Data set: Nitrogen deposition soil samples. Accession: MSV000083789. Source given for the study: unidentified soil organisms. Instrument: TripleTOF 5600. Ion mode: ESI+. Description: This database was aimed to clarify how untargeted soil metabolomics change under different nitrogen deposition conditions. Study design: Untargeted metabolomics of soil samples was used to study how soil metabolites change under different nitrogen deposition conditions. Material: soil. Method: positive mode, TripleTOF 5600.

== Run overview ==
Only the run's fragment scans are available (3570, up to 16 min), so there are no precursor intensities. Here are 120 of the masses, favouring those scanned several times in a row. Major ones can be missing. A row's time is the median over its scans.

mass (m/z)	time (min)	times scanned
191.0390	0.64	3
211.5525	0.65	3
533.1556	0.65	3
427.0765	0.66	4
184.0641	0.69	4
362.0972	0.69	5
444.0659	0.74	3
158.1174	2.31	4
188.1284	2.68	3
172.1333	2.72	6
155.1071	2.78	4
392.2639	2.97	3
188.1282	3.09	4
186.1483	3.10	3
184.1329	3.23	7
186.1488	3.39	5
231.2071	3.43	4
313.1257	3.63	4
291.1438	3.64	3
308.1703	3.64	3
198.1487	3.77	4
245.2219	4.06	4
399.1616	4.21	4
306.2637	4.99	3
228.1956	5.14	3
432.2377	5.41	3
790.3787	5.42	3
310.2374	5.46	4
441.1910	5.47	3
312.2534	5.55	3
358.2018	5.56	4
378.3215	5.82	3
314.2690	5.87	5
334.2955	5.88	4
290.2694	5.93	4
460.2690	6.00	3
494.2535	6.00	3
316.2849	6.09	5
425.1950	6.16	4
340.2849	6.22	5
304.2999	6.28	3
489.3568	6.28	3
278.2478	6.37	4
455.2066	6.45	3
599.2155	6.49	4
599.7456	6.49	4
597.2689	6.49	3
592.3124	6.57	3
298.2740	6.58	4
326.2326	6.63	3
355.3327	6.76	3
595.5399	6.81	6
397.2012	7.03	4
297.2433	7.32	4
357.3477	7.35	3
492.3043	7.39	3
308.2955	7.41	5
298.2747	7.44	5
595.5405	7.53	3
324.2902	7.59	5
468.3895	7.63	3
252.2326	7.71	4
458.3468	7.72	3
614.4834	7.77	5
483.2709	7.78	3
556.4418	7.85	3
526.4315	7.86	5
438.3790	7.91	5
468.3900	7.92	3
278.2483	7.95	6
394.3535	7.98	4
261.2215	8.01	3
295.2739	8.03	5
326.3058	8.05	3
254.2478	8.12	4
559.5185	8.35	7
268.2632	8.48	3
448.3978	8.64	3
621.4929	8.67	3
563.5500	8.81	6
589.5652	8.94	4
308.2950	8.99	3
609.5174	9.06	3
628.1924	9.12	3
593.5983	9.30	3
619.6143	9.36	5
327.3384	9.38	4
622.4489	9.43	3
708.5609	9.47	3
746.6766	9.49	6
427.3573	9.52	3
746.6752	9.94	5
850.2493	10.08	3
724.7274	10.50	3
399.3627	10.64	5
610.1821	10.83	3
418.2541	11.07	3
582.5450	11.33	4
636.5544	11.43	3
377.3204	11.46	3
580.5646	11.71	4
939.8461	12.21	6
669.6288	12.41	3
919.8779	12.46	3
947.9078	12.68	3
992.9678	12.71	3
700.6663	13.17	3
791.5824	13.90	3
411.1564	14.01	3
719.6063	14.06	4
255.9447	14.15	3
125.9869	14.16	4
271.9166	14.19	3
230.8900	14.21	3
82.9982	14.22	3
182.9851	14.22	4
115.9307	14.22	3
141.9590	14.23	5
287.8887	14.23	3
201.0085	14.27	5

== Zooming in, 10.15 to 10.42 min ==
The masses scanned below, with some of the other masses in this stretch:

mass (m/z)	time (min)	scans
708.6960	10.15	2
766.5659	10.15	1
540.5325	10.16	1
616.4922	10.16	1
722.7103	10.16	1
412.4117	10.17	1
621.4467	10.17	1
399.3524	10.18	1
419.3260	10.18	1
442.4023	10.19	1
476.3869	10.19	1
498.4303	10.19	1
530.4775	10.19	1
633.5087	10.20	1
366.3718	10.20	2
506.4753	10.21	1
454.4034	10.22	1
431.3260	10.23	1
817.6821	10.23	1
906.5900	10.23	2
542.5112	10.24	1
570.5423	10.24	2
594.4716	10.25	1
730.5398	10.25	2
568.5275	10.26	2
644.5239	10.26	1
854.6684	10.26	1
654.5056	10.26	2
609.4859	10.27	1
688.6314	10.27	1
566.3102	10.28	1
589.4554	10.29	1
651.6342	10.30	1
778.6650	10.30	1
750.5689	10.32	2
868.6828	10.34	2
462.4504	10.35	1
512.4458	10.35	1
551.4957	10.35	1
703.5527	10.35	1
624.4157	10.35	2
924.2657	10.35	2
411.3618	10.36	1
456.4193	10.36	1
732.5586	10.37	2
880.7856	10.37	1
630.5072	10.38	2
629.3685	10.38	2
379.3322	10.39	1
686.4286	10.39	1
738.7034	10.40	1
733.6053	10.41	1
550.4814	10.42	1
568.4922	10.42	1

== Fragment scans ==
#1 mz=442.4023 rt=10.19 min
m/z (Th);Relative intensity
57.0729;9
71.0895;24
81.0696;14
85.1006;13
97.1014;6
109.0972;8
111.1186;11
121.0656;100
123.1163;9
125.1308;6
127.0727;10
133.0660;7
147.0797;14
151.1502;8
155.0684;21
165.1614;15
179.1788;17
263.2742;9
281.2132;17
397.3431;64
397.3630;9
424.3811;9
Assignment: Best ion formula, uncertain: C30H52NO+. A better scan would help confirm this.
Structure candidates for C30H51NO [M+H]+, most likely first:
  C=C(C)C1CCC2(CN)CCC3(C)C(CCC4C5(C)CCC(O)C(C)(C)C5CCC43C)C12 (0.06)
  CC1(C)CCC2(CN)CCC3(C)C(=CCC4C5(C)CCC(O)C(C)(C)C5CCC43C)C2C1 (0.05)
  C=C(C)C1CCC2(CO)CCC3(C)C(CCC4C5(C)CCC(N)C(C)(C)C5CCC43C)C12 (0.05)
  CC1(CO)CCC2(C)CCC3(C)C(=CCC4C5(C)CCCNC(C)(C)C5CCC43C)C2C1 (0.04)
  other (0.80)
Fragment ions:
  m/z 263.2742 C19H35+
  m/z 179.1788 C13H23+
  m/z 147.0797 C10H11O+
  m/z 133.0660 C9H9O+
  m/z 123.1163 C9H15+
  m/z 121.0656 C8H9O+
  m/z 97.1014 C7H13+
  m/z 85.1006 C6H13+
  m/z 81.0696 C6H9+

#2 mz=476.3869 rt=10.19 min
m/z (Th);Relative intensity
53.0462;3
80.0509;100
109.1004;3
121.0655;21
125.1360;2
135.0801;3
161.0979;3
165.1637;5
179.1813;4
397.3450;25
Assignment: Best ion formula, uncertain: C31H51NNaO+. Another ion of the same compound would help confirm this.
Fragment ions:
  m/z 165.1637 C12H21+
  m/z 121.0655 C8H9O+
  m/z 80.0509 C5H6N+

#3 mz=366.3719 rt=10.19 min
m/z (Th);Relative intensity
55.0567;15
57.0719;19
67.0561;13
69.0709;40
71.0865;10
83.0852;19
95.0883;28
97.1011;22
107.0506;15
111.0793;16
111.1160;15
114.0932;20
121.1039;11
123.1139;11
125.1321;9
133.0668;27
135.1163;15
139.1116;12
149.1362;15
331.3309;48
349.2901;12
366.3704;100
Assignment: Best ion formula, uncertain: C24H48NO+.

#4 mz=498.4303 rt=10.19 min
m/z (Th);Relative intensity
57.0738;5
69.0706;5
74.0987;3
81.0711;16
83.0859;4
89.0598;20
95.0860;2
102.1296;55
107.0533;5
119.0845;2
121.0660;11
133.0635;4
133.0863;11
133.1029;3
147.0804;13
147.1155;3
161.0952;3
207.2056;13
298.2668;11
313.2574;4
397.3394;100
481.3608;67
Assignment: Small ions: 121.0660 C8H9O+, 89.0598 C4H9O2+, 81.0711 C6H9+, 69.0706 C5H9+. Possible markers: 89.0598 (polyethylene glycol unit).

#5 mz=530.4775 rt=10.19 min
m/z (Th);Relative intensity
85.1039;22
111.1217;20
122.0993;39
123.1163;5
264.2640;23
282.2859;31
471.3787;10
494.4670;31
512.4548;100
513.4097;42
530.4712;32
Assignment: Best ion formula, uncertain: C31H64NO5+. A better scan would help confirm this. Some main peaks are unassigned, so the spectrum may be mixed.

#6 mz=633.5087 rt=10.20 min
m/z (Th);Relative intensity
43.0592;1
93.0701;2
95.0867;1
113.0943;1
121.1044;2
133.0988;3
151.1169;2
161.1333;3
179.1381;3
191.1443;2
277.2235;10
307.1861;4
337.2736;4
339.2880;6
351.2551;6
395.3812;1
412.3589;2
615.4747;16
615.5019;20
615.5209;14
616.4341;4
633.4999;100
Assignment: Precursor loses H2O to 615.5019. Small ions: 161.1333 C12H17+, 95.0867 C7H11+, 93.0701 C7H9+.

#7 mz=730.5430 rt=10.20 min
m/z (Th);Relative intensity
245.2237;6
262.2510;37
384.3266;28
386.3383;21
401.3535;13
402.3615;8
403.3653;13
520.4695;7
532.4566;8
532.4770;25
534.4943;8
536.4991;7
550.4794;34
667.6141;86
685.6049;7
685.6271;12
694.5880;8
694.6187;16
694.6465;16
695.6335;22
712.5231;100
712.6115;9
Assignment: Probably PC 32:2, C40H76NO8P, as [M+H]+. A better scan would help confirm this.
Fragment ions:
  m/z 712.5231 C40H75NO7P+
  m/z 520.4695 C33H62NO3+
  m/z 384.3266 C26H42NO+
  m/z 262.2510 C18H32N+

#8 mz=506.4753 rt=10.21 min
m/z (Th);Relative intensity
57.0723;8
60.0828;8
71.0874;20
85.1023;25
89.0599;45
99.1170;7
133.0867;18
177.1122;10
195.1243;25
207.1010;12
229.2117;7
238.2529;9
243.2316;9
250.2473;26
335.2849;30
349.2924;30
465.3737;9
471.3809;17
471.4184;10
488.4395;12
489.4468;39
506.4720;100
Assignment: Precursor loses NH3 to 489.4468. Small ions: 99.1170 C7H15+, 89.0599 C4H9O2+, 85.1023 C6H13+. Possible markers: 89.0599 (polyethylene glycol unit).

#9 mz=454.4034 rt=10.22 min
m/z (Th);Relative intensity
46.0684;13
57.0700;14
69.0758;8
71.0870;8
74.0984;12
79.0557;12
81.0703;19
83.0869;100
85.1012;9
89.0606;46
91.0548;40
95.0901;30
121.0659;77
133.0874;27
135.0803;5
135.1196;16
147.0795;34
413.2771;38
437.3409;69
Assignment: Best ion formula, uncertain: C31H52NO+. A better scan would help confirm this.
Structure candidates, most likely first:
  CON=C1CCC2(C)C3=C(CCC2C1(C)C)C1(C)CCC(C(C)CCC=C(C)C)C1(C)CC3 as [M+H]+ (0.11)
  CON=C1CCC2(C)C3=C(CCC2C1(C)C)C1(C)CCC(C(C)CCCC(C)(C)O)C1(C)CC3 as [M+H-H2O]+ (0.04)
  other (0.85)
Fragment ions:
  m/z 147.0795 C10H11O+
  m/z 135.0803 C9H11O+
  m/z 121.0659 C8H9O+
  m/z 91.0548 C7H7+
  m/z 85.1012 C6H13+
  m/z 83.0869 C6H11+
  m/z 81.0703 C6H9+
  m/z 79.0557 C6H7+
  m/z 71.0870 C5H11+
  m/z 57.0700 C4H9+

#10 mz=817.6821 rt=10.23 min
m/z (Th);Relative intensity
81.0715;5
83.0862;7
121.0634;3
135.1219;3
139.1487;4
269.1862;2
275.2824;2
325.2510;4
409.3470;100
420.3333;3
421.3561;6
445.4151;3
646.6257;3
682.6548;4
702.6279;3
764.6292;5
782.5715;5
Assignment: Composition C58H89O2+; not identified further. Likely class: Steroids and steroid derivatives.
Fragment ions:
  m/z 409.3470 C29H45O+
  m/z 83.0862 C6H11+

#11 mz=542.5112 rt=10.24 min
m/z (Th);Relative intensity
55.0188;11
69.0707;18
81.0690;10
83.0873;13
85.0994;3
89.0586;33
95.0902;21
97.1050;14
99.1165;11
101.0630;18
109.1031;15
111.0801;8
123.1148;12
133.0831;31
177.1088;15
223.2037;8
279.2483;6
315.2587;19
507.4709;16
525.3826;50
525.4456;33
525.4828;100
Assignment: Precursor loses NH3 to 525.4828. Small ions: 99.1165 C7H15+, 89.0586 C4H9O2+, 69.0707 C5H9+, 55.0188 C3H3O+. Possible markers: 89.0586 (polyethylene glycol unit).

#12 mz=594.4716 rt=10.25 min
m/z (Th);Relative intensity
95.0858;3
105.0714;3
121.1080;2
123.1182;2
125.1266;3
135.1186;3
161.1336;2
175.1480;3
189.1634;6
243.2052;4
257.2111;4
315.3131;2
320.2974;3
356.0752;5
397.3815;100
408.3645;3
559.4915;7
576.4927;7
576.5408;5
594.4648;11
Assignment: [M+NH4]+ of C35H60O6; a weak lead is Daucosterol, CCC(CCC(C)C1CCC2C3CC=C4CC(OC5OC(CO)C(O)C(O)C5O)CCC4(C)C3CCC12C)C(C)C or something close to it. Likely class: Steroids and steroid derivatives.
Structure candidates for C35H60O6 [M+NH4]+, most likely first:
  Daucosterol, CCC(CCC(C)C1CCC2C3CC=C4CC(OC5OC(CO)C(O)C(O)C5O)CCC4(C)C3CCC12C)C(C)C (0.09)
  CCC(CCC(C)C1CCC2C3CC=C4C(OC5OC(CO)C(O)C(O)C5O)CCCC4(C)C3CCC12C)C(C)C (0.03)
  other (0.88)
Fragment ions:
  m/z 397.3815 C29H49+
  m/z 189.1634 C14H21+

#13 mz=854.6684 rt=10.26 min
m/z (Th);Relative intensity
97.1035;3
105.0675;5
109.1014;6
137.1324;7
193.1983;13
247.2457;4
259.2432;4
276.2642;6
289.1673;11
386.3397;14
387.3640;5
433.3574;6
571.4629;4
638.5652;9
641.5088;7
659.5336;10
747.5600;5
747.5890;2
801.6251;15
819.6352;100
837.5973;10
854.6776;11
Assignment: Precursor loses H2O + NH3 to 819.6352. Small ions: 109.1014 C8H13+.

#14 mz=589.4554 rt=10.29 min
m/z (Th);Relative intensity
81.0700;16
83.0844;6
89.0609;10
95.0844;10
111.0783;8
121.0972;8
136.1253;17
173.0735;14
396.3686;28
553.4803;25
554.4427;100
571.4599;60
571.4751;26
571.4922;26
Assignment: Precursor loses HCl to 553.4803. Small ions: 89.0609 C4H9O2+, 83.0844 C6H11+, 81.0700 C6H9+.

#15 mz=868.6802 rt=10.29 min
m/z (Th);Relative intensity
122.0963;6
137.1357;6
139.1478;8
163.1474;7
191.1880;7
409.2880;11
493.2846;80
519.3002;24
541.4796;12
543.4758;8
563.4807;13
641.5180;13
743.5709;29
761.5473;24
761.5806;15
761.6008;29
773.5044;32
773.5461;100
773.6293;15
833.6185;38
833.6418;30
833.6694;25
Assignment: Precursor loses H2O + NH3 to 833.6418. Small ions: 139.1478 C10H19+.

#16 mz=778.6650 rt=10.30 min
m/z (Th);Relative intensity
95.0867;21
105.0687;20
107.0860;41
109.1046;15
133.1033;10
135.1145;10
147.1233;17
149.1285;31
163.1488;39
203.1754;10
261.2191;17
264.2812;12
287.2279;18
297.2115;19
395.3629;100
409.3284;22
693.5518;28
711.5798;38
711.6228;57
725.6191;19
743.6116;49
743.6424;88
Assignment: Small ions: 163.1488 C12H19+, 147.1233 C5H15N4O+, 107.0860 C8H11+, 95.0867 C7H11+.

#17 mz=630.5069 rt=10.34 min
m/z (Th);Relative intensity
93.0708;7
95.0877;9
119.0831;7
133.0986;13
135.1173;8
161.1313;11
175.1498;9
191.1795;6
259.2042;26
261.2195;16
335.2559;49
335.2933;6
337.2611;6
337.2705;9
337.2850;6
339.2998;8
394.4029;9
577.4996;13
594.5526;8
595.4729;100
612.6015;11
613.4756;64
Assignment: Composition C39H68NO5+; not identified further. Likely class: Glycerolipids.
Fragment ions:
  m/z 595.4729 C39H63O4+
  m/z 394.4029 C26H52NO+
  m/z 335.2933 C22H39O2+
  m/z 335.2559 C21H35O3+
  m/z 261.2195 C18H29O+
  m/z 259.2042 C18H27O+
  m/z 191.1795 C14H23+
  m/z 175.1498 C13H19+
  m/z 161.1313 C12H17+
  m/z 135.1173 C10H15+
  m/z 93.0708 C7H9+

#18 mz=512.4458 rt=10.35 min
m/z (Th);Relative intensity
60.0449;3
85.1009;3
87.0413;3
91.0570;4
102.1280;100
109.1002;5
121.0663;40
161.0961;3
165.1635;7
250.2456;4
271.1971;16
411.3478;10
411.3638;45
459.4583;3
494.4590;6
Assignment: Ranked ion formulas (unconfirmed): C34H58NO2+ 0.87. If right, neutral C34H57NO2, [M+H]+. Assuming C34H58NO2+: fragment formulas: 411.3638 C29H47O+, 165.1635 C12H21+, 121.0663 C8H9O+, 109.1002 C8H13+, 102.1280 C6H16N+.

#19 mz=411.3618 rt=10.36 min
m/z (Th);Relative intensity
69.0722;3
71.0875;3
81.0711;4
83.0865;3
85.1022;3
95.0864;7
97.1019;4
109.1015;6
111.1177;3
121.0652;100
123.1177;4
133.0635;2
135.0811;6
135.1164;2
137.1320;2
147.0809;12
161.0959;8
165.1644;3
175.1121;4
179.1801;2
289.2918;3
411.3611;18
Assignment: Composition C29H47O+; not identified further.
Structure candidates for C29H46O [M+H]+, most likely first:
  stigmast-1,4-dien-3-one, CCC(CCC(C)C1CCC2C3CCC4=CC(=O)C=CC4(C)C3CCC12C)C(C)C (0.40)
  5DFB5B8A-B23B-476A-A16D-E3081D5A7195, CCC(CCC(C)C1CCC2C3CCC4=CC=CC(=O)C4(C)C3CCC12C)C(C)C (0.04)
  other (0.56)
Fragment ions:
  m/z 411.3611 C29H47O+ precursor
  m/z 175.1121 C12H15O+
  m/z 161.0959 C11H13O+
  m/z 147.0809 C10H11O+
  m/z 135.0811 C9H11O+
  m/z 121.0652 C8H9O+
  m/z 109.1015 C8H13+
  m/z 95.0864 C7H11+
  m/z 81.0711 C6H9+

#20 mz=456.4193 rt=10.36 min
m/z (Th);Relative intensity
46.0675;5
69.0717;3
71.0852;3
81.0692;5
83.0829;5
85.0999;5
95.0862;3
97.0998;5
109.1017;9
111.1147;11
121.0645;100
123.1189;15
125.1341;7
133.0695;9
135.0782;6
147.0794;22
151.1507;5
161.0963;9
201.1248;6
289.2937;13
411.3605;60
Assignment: Composition C31H54NO+; not identified further.
Fragment ions:
  m/z 411.3605 C29H47O+
  m/z 161.0963 C11H13O+
  m/z 147.0794 C10H11O+
  m/z 121.0645 C8H9O+
  m/z 109.1017 C8H13+
  m/z 97.0998 C7H13+
  m/z 85.0999 C6H13+
  m/z 81.0692 C6H9+

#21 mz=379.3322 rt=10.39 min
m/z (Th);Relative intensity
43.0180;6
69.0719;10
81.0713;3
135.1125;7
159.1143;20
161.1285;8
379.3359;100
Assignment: Small ions: 81.0713 C6H9+, 43.0180 C2H3O+.

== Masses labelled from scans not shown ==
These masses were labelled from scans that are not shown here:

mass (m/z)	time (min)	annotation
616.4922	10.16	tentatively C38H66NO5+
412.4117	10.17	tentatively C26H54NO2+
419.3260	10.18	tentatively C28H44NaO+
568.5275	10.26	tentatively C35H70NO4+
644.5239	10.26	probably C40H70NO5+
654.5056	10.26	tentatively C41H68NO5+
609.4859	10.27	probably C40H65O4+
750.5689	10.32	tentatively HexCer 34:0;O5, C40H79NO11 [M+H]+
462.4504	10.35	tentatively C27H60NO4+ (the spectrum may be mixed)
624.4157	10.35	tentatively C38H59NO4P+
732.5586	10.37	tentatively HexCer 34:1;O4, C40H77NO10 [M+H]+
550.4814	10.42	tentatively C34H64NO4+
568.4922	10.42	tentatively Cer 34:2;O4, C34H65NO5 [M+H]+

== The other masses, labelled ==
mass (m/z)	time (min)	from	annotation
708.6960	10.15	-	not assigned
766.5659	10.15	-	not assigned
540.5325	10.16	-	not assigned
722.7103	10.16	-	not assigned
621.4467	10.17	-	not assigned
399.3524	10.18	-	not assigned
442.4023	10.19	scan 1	tentatively C30H52NO+
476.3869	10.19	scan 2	tentatively C31H51NNaO+
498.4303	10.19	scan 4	not assigned
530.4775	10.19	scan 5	tentatively C31H64NO5+ (the spectrum may be mixed)
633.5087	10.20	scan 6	not assigned
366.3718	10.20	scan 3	tentatively C24H48NO+
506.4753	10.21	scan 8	not assigned
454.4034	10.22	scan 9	tentatively C31H52NO+
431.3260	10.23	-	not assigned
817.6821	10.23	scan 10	C58H89O2+
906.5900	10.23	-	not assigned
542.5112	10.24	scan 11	not assigned
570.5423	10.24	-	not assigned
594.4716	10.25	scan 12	tentatively Daucosterol or an isomer, C35H60O6 [M+NH4]+
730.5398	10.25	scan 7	likely PC 32:2, C40H76NO8P [M+H]+
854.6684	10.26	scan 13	not assigned
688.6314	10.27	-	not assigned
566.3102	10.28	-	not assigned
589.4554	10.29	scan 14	not assigned
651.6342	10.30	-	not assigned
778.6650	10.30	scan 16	not assigned
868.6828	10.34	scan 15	not assigned
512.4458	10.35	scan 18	not assigned
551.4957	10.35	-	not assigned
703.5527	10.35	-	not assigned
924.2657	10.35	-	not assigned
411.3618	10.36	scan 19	C29H47O+
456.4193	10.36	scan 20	C31H54NO+
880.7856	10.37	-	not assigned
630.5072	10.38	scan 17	C39H68NO5+
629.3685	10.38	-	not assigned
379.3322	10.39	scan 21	not assigned
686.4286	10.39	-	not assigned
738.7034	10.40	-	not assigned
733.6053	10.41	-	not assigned